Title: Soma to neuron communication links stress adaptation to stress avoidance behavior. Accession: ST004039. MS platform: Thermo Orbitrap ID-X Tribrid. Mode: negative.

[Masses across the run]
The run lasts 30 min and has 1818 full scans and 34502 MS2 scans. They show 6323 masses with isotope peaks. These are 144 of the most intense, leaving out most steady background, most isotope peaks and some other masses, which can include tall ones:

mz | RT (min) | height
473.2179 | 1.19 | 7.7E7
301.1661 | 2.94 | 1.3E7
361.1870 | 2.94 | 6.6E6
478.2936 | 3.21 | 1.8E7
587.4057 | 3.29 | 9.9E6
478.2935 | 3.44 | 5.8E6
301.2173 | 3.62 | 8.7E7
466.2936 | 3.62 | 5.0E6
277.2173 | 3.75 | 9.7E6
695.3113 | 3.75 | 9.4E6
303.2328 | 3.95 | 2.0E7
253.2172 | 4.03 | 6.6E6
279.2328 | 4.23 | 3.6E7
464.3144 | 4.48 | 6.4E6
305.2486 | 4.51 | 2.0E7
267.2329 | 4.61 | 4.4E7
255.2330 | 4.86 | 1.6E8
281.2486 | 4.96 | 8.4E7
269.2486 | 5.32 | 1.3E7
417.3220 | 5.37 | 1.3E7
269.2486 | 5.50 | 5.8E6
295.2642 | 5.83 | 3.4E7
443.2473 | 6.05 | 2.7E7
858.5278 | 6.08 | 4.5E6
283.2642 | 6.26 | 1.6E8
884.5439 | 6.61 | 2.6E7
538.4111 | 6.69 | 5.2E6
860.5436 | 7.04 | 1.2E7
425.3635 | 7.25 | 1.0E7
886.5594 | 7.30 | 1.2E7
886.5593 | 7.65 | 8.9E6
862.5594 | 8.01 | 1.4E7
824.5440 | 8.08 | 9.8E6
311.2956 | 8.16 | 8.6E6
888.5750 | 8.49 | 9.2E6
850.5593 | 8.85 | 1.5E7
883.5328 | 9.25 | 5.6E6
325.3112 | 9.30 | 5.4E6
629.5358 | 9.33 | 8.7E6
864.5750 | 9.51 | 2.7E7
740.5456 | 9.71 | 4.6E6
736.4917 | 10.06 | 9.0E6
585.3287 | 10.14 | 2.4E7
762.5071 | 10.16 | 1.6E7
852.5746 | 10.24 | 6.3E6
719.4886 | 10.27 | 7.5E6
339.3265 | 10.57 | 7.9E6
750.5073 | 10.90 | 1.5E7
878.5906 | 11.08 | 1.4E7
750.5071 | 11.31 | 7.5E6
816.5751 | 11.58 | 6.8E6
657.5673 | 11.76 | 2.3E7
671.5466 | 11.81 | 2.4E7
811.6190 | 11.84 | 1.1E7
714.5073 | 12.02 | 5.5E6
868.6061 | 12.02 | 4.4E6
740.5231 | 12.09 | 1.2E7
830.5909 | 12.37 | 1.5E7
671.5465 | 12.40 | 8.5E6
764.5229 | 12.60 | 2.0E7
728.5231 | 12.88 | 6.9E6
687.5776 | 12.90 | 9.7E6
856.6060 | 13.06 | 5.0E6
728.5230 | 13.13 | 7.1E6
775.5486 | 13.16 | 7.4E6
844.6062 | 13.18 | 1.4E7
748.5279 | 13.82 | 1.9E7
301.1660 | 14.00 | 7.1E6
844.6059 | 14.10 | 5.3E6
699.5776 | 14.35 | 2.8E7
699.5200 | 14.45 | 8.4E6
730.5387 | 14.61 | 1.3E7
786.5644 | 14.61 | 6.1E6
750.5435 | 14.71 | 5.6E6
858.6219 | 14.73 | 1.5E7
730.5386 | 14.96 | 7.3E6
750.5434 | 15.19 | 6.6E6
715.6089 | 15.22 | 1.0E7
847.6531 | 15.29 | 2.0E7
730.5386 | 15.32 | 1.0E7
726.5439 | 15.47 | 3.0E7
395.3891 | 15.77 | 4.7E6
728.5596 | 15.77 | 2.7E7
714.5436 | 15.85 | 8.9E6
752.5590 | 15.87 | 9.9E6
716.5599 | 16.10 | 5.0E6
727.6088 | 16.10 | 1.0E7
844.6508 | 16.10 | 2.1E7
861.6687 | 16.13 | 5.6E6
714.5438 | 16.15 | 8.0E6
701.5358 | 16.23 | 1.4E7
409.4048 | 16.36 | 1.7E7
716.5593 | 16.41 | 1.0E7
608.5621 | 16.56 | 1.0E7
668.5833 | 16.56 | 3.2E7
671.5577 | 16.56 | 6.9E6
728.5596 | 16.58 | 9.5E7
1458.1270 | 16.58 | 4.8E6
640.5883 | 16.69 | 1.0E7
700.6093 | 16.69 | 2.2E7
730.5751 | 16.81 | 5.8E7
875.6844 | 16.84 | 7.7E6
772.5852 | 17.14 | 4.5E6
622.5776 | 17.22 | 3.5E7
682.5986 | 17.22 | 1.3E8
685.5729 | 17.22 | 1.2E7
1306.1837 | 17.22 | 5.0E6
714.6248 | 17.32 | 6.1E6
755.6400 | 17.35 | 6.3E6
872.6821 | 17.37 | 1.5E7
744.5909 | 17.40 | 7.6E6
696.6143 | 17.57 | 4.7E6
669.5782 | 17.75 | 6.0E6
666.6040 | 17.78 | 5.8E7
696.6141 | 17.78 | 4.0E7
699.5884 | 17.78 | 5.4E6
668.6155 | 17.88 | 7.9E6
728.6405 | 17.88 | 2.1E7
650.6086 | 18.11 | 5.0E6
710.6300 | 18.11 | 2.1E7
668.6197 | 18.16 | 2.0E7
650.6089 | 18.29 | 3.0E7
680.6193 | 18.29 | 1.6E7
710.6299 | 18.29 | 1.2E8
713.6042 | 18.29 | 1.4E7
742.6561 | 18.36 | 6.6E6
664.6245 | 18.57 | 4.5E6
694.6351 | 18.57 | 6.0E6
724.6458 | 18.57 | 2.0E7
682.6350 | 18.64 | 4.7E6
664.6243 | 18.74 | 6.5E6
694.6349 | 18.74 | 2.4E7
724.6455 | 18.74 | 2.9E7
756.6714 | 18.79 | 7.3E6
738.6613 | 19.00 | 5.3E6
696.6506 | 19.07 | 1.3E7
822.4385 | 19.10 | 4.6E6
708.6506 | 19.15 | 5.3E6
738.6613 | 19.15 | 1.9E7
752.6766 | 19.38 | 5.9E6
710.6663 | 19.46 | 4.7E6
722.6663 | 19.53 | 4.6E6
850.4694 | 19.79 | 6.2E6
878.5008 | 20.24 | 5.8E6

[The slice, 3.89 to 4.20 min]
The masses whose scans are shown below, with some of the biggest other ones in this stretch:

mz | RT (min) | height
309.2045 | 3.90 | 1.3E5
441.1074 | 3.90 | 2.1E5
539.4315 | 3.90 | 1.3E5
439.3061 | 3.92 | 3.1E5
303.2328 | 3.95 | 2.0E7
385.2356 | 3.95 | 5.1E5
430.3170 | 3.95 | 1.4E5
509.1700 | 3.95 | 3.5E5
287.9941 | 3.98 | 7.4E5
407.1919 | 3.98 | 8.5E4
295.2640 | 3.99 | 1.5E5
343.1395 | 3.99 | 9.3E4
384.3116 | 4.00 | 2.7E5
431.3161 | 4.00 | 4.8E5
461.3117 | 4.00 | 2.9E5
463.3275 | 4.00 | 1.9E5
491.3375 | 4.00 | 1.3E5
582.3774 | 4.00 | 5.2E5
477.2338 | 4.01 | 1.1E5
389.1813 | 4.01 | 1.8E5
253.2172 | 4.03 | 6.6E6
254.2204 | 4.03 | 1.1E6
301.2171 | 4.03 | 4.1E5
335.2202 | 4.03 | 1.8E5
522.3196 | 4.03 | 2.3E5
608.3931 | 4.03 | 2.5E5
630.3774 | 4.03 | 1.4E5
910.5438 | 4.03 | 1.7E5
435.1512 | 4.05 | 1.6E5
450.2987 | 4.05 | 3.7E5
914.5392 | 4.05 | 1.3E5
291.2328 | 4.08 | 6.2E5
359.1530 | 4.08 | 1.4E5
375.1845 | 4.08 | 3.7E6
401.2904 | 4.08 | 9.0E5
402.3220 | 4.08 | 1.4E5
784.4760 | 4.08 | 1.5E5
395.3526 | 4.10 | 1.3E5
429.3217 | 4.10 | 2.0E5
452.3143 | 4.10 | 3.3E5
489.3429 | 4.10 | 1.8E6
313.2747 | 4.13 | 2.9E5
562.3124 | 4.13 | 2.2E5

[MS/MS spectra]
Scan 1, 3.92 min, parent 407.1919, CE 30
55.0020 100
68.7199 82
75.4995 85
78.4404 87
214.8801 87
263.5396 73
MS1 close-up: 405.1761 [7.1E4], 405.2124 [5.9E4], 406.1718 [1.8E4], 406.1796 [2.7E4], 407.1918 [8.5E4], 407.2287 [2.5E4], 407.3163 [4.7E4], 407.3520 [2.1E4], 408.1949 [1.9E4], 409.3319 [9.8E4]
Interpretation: Tentative composition C18H31O10-. A better scan would help confirm this. Some main peaks are unassigned, so the spectrum may be mixed. The spectrum may be mixed.

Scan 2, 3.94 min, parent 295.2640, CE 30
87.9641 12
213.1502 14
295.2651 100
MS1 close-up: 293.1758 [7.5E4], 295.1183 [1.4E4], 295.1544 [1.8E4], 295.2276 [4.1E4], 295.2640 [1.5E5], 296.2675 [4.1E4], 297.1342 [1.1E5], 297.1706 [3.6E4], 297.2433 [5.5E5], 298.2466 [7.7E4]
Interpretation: Tentative composition C19H35O2-. A better scan would help confirm this.

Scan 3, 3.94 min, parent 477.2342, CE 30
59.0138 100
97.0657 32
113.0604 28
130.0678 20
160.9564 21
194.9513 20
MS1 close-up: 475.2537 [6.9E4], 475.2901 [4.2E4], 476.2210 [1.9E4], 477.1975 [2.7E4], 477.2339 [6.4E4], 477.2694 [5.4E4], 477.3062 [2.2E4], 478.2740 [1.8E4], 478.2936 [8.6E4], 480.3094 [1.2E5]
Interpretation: Tentative composition C22H37O11-. (p = 0.62) The spectrum may be mixed.
Fragment ions:
- 113.0604 C6H9O2-
- 97.0657 C6H9O-
- 59.0138 C2H3O2-

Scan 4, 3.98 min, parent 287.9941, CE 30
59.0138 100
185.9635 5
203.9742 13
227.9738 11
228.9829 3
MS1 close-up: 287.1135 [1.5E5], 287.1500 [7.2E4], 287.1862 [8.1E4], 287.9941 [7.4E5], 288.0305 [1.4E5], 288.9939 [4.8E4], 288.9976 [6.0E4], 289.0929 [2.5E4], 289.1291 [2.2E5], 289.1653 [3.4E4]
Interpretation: Losses from the precursor: C2H4O2 to 227.9738. Formula candidates: C8H8N3O5P2-, score 0.62; C6H11NO8PS-, score 0.23. The first would be C8H9N3O5P2 as [M-H]-. Assuming C8H8N3O5P2-: assigned product ions: 227.9738 C6H4N3O3P2-, 203.9742 C4H4N3O3P2-, 59.0138 C2H3O2-. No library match.

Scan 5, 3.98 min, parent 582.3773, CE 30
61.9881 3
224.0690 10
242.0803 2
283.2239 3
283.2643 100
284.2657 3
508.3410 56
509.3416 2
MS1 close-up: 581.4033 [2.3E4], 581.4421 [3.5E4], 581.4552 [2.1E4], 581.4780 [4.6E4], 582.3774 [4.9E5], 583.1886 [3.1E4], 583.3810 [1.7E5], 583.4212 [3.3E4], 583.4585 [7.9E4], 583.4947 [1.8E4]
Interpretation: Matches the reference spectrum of LPC 18:0: C26H54NO7P, ion [M+CH3COO]-. Branching and the place of the chain on the backbone are not determined. Compound class: lysophosphatidylcholine.
Fragment ions:
- 508.3410 C25H51NO7P- (C3H6O2 lost)
- 283.2643 C18H35O2-
- 242.0803 C7H17NO6P-
- 224.0690 C7H15NO5P-

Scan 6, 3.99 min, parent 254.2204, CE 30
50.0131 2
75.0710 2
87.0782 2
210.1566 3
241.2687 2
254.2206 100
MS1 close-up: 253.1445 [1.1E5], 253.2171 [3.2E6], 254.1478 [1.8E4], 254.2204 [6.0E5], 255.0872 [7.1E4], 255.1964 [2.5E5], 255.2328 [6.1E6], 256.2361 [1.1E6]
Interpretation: Tentative composition C16H29O2-. The selected precursor is its M+1 isotope peak.

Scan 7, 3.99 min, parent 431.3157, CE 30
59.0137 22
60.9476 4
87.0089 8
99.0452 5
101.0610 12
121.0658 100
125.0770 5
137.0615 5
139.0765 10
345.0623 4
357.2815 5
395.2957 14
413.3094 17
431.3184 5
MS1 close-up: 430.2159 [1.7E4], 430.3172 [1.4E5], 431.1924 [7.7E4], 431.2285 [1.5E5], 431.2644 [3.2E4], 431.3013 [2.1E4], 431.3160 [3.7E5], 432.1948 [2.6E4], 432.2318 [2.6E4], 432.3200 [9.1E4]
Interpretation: Ion formula C27H43O4-; adduct and structure open. (p = 1.00). Class: Steroids and steroid derivatives.
Fragment ions:
- 431.3184 C27H43O4- (precursor)
- 395.2957 C27H39O2- (2 H2O lost)
- 139.0765 C8H11O2-
- 137.0615 C8H9O2-
- 121.0658 C8H9O-
- 101.0610 C5H9O2-
- 99.0452 C5H7O2-
- 87.0089 C3H3O3-
- 59.0137 C2H3O2-

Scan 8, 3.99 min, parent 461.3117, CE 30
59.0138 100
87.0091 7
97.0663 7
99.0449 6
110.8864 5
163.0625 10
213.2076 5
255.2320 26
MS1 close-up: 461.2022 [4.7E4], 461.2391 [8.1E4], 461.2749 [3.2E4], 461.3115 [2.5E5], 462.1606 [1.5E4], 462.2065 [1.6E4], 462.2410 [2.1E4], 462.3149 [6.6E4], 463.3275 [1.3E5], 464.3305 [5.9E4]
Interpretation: Tentative composition C24H45O8-. A better scan would help confirm this. (p = 0.85).
Fragment ions:
- 99.0449 C5H7O2-
- 97.0663 C6H9O-
- 87.0091 C3H3O3-
- 59.0138 C2H3O2-

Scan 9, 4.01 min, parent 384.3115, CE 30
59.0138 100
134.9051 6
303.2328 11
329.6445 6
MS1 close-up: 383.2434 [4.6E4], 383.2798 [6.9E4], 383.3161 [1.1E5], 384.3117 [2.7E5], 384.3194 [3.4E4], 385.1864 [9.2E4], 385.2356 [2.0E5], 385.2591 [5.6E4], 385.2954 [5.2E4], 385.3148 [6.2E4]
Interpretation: Ion formula C22H42NO4-; adduct and structure open. (p = 0.97).
Candidates for C22H43NO4 [M-H]-, with the chance of each:
- [(2R,3S)-2-acetamido-1-hydroxyoctadecan-3-yl] acetate, CCCCCCCCCCCCCCCC(OC(C)=O)C(CO)NC(C)=O, p=0.04
- 1,2-diacetylsphingosine, CCCCCCCCCCCCCCCC(O)C(COC(C)=O)NC(C)=O, p=0.04
- other, p=0.92
Fragment ions:
- 303.2328 C20H31O2-
- 59.0138 C2H3O2-

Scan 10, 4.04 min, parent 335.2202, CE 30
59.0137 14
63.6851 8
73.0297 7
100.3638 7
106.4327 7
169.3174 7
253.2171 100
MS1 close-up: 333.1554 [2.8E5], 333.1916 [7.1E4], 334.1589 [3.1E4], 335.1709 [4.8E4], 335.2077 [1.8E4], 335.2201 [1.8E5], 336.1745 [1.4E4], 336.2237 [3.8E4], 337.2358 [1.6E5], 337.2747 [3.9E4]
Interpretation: Ion formula C18H32NaO4-; adduct and structure open. Another ion of the same compound would help confirm this. (p = 0.93).
Fragment ions:
- 253.2171 C16H29O2- (C2H3NaO2 lost)
- 73.0297 C3H5O2-
- 59.0137 C2H3O2-

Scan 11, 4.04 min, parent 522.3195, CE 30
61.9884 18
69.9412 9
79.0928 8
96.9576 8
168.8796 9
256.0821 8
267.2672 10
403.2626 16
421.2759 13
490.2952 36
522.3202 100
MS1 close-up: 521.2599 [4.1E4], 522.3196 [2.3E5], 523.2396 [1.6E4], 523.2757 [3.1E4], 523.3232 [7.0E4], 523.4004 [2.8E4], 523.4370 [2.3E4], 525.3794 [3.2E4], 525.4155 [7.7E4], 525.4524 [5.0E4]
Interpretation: Tentative composition C25H49NO8P-. (p = 0.59).
Fragment ions:
- 522.3202 C25H49NO8P- (precursor)
- 490.2952 C24H45NO7P- (CH4O lost)
- 421.2759 C24H40NO3P-•
- 403.2626 C21H40O5P- (C4H9NO3 lost)

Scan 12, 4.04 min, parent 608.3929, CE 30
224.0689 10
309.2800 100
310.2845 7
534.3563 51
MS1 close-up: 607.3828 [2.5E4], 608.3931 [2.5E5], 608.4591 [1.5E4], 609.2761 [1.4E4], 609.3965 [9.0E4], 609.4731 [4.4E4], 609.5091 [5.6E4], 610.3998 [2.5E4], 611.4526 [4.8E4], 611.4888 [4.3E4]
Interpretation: A weak lead: LPC 20:1 or its isomer PC O-20:1, C28H56NO7P, [M+CH3COO]-. (p = 0.65).
Fragment ions:
- 534.3563 C27H53NO7P- (C3H6O2 lost)
- 309.2800 C20H37O2-
- 224.0689 C7H15NO5P-

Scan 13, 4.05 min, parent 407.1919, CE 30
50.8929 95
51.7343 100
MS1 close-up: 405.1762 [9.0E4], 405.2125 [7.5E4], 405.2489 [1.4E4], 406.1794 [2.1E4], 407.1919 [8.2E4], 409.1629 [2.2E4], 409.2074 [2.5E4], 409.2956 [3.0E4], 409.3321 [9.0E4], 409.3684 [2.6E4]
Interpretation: Tentative composition C18H31O10-. A better scan would help confirm this. Some main peaks are unassigned, so the spectrum may be mixed.

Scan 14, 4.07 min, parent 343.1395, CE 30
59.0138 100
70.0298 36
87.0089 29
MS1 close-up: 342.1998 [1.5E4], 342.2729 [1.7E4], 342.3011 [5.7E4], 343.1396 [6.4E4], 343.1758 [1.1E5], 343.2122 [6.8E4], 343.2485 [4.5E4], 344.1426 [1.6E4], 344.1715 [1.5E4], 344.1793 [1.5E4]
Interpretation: Ion formula C16H23O8-; adduct and structure open. A better scan would help confirm this. (p = 0.95) The spectrum may be mixed.
Fragment ions:
- 87.0089 C3H3O3-
- 59.0138 C2H3O2-

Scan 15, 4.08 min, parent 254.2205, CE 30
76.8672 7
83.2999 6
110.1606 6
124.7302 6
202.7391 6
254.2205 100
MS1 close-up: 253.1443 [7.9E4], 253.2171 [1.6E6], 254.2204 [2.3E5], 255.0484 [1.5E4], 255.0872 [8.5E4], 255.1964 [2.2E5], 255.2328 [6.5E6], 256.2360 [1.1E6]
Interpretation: Ion formula C16H29O2-; adduct and structure open. The selected precursor is its M+1 isotope peak.

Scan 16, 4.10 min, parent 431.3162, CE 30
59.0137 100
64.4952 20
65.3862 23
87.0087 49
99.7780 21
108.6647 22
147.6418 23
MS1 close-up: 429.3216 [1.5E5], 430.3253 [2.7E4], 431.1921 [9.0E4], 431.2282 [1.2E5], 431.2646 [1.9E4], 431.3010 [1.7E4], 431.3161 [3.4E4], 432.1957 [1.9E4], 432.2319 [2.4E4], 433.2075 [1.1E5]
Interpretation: Ion formula C27H43O4-; adduct and structure open. A better scan would help confirm this. (p = 0.90) The spectrum may be mixed.
Fragment ions:
- 87.0087 C3H3O3-
- 59.0137 C2H3O2-

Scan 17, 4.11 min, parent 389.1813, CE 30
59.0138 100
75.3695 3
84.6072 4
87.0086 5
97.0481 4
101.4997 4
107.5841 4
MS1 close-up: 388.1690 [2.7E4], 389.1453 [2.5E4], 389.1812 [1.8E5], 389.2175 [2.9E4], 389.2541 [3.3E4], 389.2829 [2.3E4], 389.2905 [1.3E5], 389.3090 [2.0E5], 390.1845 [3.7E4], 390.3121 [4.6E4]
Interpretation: Ion formula C18H29O9-; adduct and structure open. (p = 0.92) The spectrum may be mixed.
Fragment ions:
- 87.0086 C3H3O3-
- 59.0138 C2H3O2-

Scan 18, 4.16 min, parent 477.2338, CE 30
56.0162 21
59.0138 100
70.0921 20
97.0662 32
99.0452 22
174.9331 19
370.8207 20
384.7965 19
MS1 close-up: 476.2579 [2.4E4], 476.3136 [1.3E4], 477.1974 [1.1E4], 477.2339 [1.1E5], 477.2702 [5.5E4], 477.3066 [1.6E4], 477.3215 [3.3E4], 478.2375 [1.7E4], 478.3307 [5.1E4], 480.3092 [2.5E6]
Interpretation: Ion formula C22H37O11-; adduct and structure open. A better scan would help confirm this. (p = 0.94) The spectrum may be mixed.
Fragment ions:
- 99.0452 C5H7O2-
- 97.0662 C6H9O-
- 59.0138 C2H3O2-

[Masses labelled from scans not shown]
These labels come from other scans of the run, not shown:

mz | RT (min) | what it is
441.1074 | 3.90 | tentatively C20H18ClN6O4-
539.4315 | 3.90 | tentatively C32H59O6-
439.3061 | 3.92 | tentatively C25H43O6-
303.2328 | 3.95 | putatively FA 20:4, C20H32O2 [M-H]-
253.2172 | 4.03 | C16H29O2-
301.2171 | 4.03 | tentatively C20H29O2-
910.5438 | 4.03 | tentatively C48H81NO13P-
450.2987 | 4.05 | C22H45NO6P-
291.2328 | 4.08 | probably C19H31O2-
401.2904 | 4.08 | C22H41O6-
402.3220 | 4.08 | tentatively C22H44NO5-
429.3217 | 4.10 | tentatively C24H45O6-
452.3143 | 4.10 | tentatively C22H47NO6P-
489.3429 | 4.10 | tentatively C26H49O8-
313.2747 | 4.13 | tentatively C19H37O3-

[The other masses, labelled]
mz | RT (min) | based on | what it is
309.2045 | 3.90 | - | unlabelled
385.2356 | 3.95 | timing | probably [M-H+CH3COONa]- of the molecule that gives 303.2328 (putatively FA 20:4)
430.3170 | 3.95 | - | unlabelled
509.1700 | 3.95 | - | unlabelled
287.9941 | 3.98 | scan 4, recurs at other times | unlabelled (perhaps background, or a peak's tail)
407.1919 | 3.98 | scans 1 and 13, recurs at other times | tentatively C18H31O10- (the spectrum may be mixed) (perhaps background, or a peak's tail)
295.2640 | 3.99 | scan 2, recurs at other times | tentatively C19H35O2- (perhaps background, or a peak's tail)
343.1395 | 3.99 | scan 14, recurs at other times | probably C16H23O8- (the spectrum may be mixed) (perhaps background, or a peak's tail)
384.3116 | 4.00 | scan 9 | C22H42NO4-
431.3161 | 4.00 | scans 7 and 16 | C27H43O4-
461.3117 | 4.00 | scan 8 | tentatively C24H45O8-
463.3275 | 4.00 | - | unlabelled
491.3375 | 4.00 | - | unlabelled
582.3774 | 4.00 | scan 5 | putatively LPC 18:0, C26H54NO7P [M+CH3COO]-
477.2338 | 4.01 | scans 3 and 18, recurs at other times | tentatively C22H37O11- (the spectrum may be mixed) (perhaps background, or a peak's tail)
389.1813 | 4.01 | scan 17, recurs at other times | C18H29O9- (the spectrum may be mixed) (perhaps background, or a peak's tail)
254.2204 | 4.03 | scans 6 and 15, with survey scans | probably an isotope peak of 253.2172
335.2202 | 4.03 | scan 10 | probably C18H32NaO4-
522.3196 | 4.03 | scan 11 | tentatively C25H49NO8P-
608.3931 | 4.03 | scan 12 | tentatively LPC 20:1 or its isomer PC O-20:1, C28H56NO7P [M+CH3COO]-
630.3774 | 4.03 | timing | probably [M-H+CH3COONa]- of the molecule that gives 608.3931 (tentatively LPC 20:1 or its isomer PC O-20:1)
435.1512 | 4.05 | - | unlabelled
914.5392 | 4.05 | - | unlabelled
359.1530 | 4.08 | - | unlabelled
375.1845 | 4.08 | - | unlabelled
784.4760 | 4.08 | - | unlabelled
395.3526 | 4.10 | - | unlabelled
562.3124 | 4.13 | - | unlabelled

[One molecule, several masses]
- At 3.95 min, 2 masses probably come from one molecule, putatively FA 20:4 (C20H32O2): 303.2328 [M-H]- and 385.2356 [M-H+CH3COONa]-.
- At 4.03 min, 2 masses probably come from one molecule, tentatively LPC 20:1 or its isomer PC O-20:1 (C28H56NO7P): 608.3931 [M+CH3COO]- and 630.3774 [M-H+CH3COONa]-.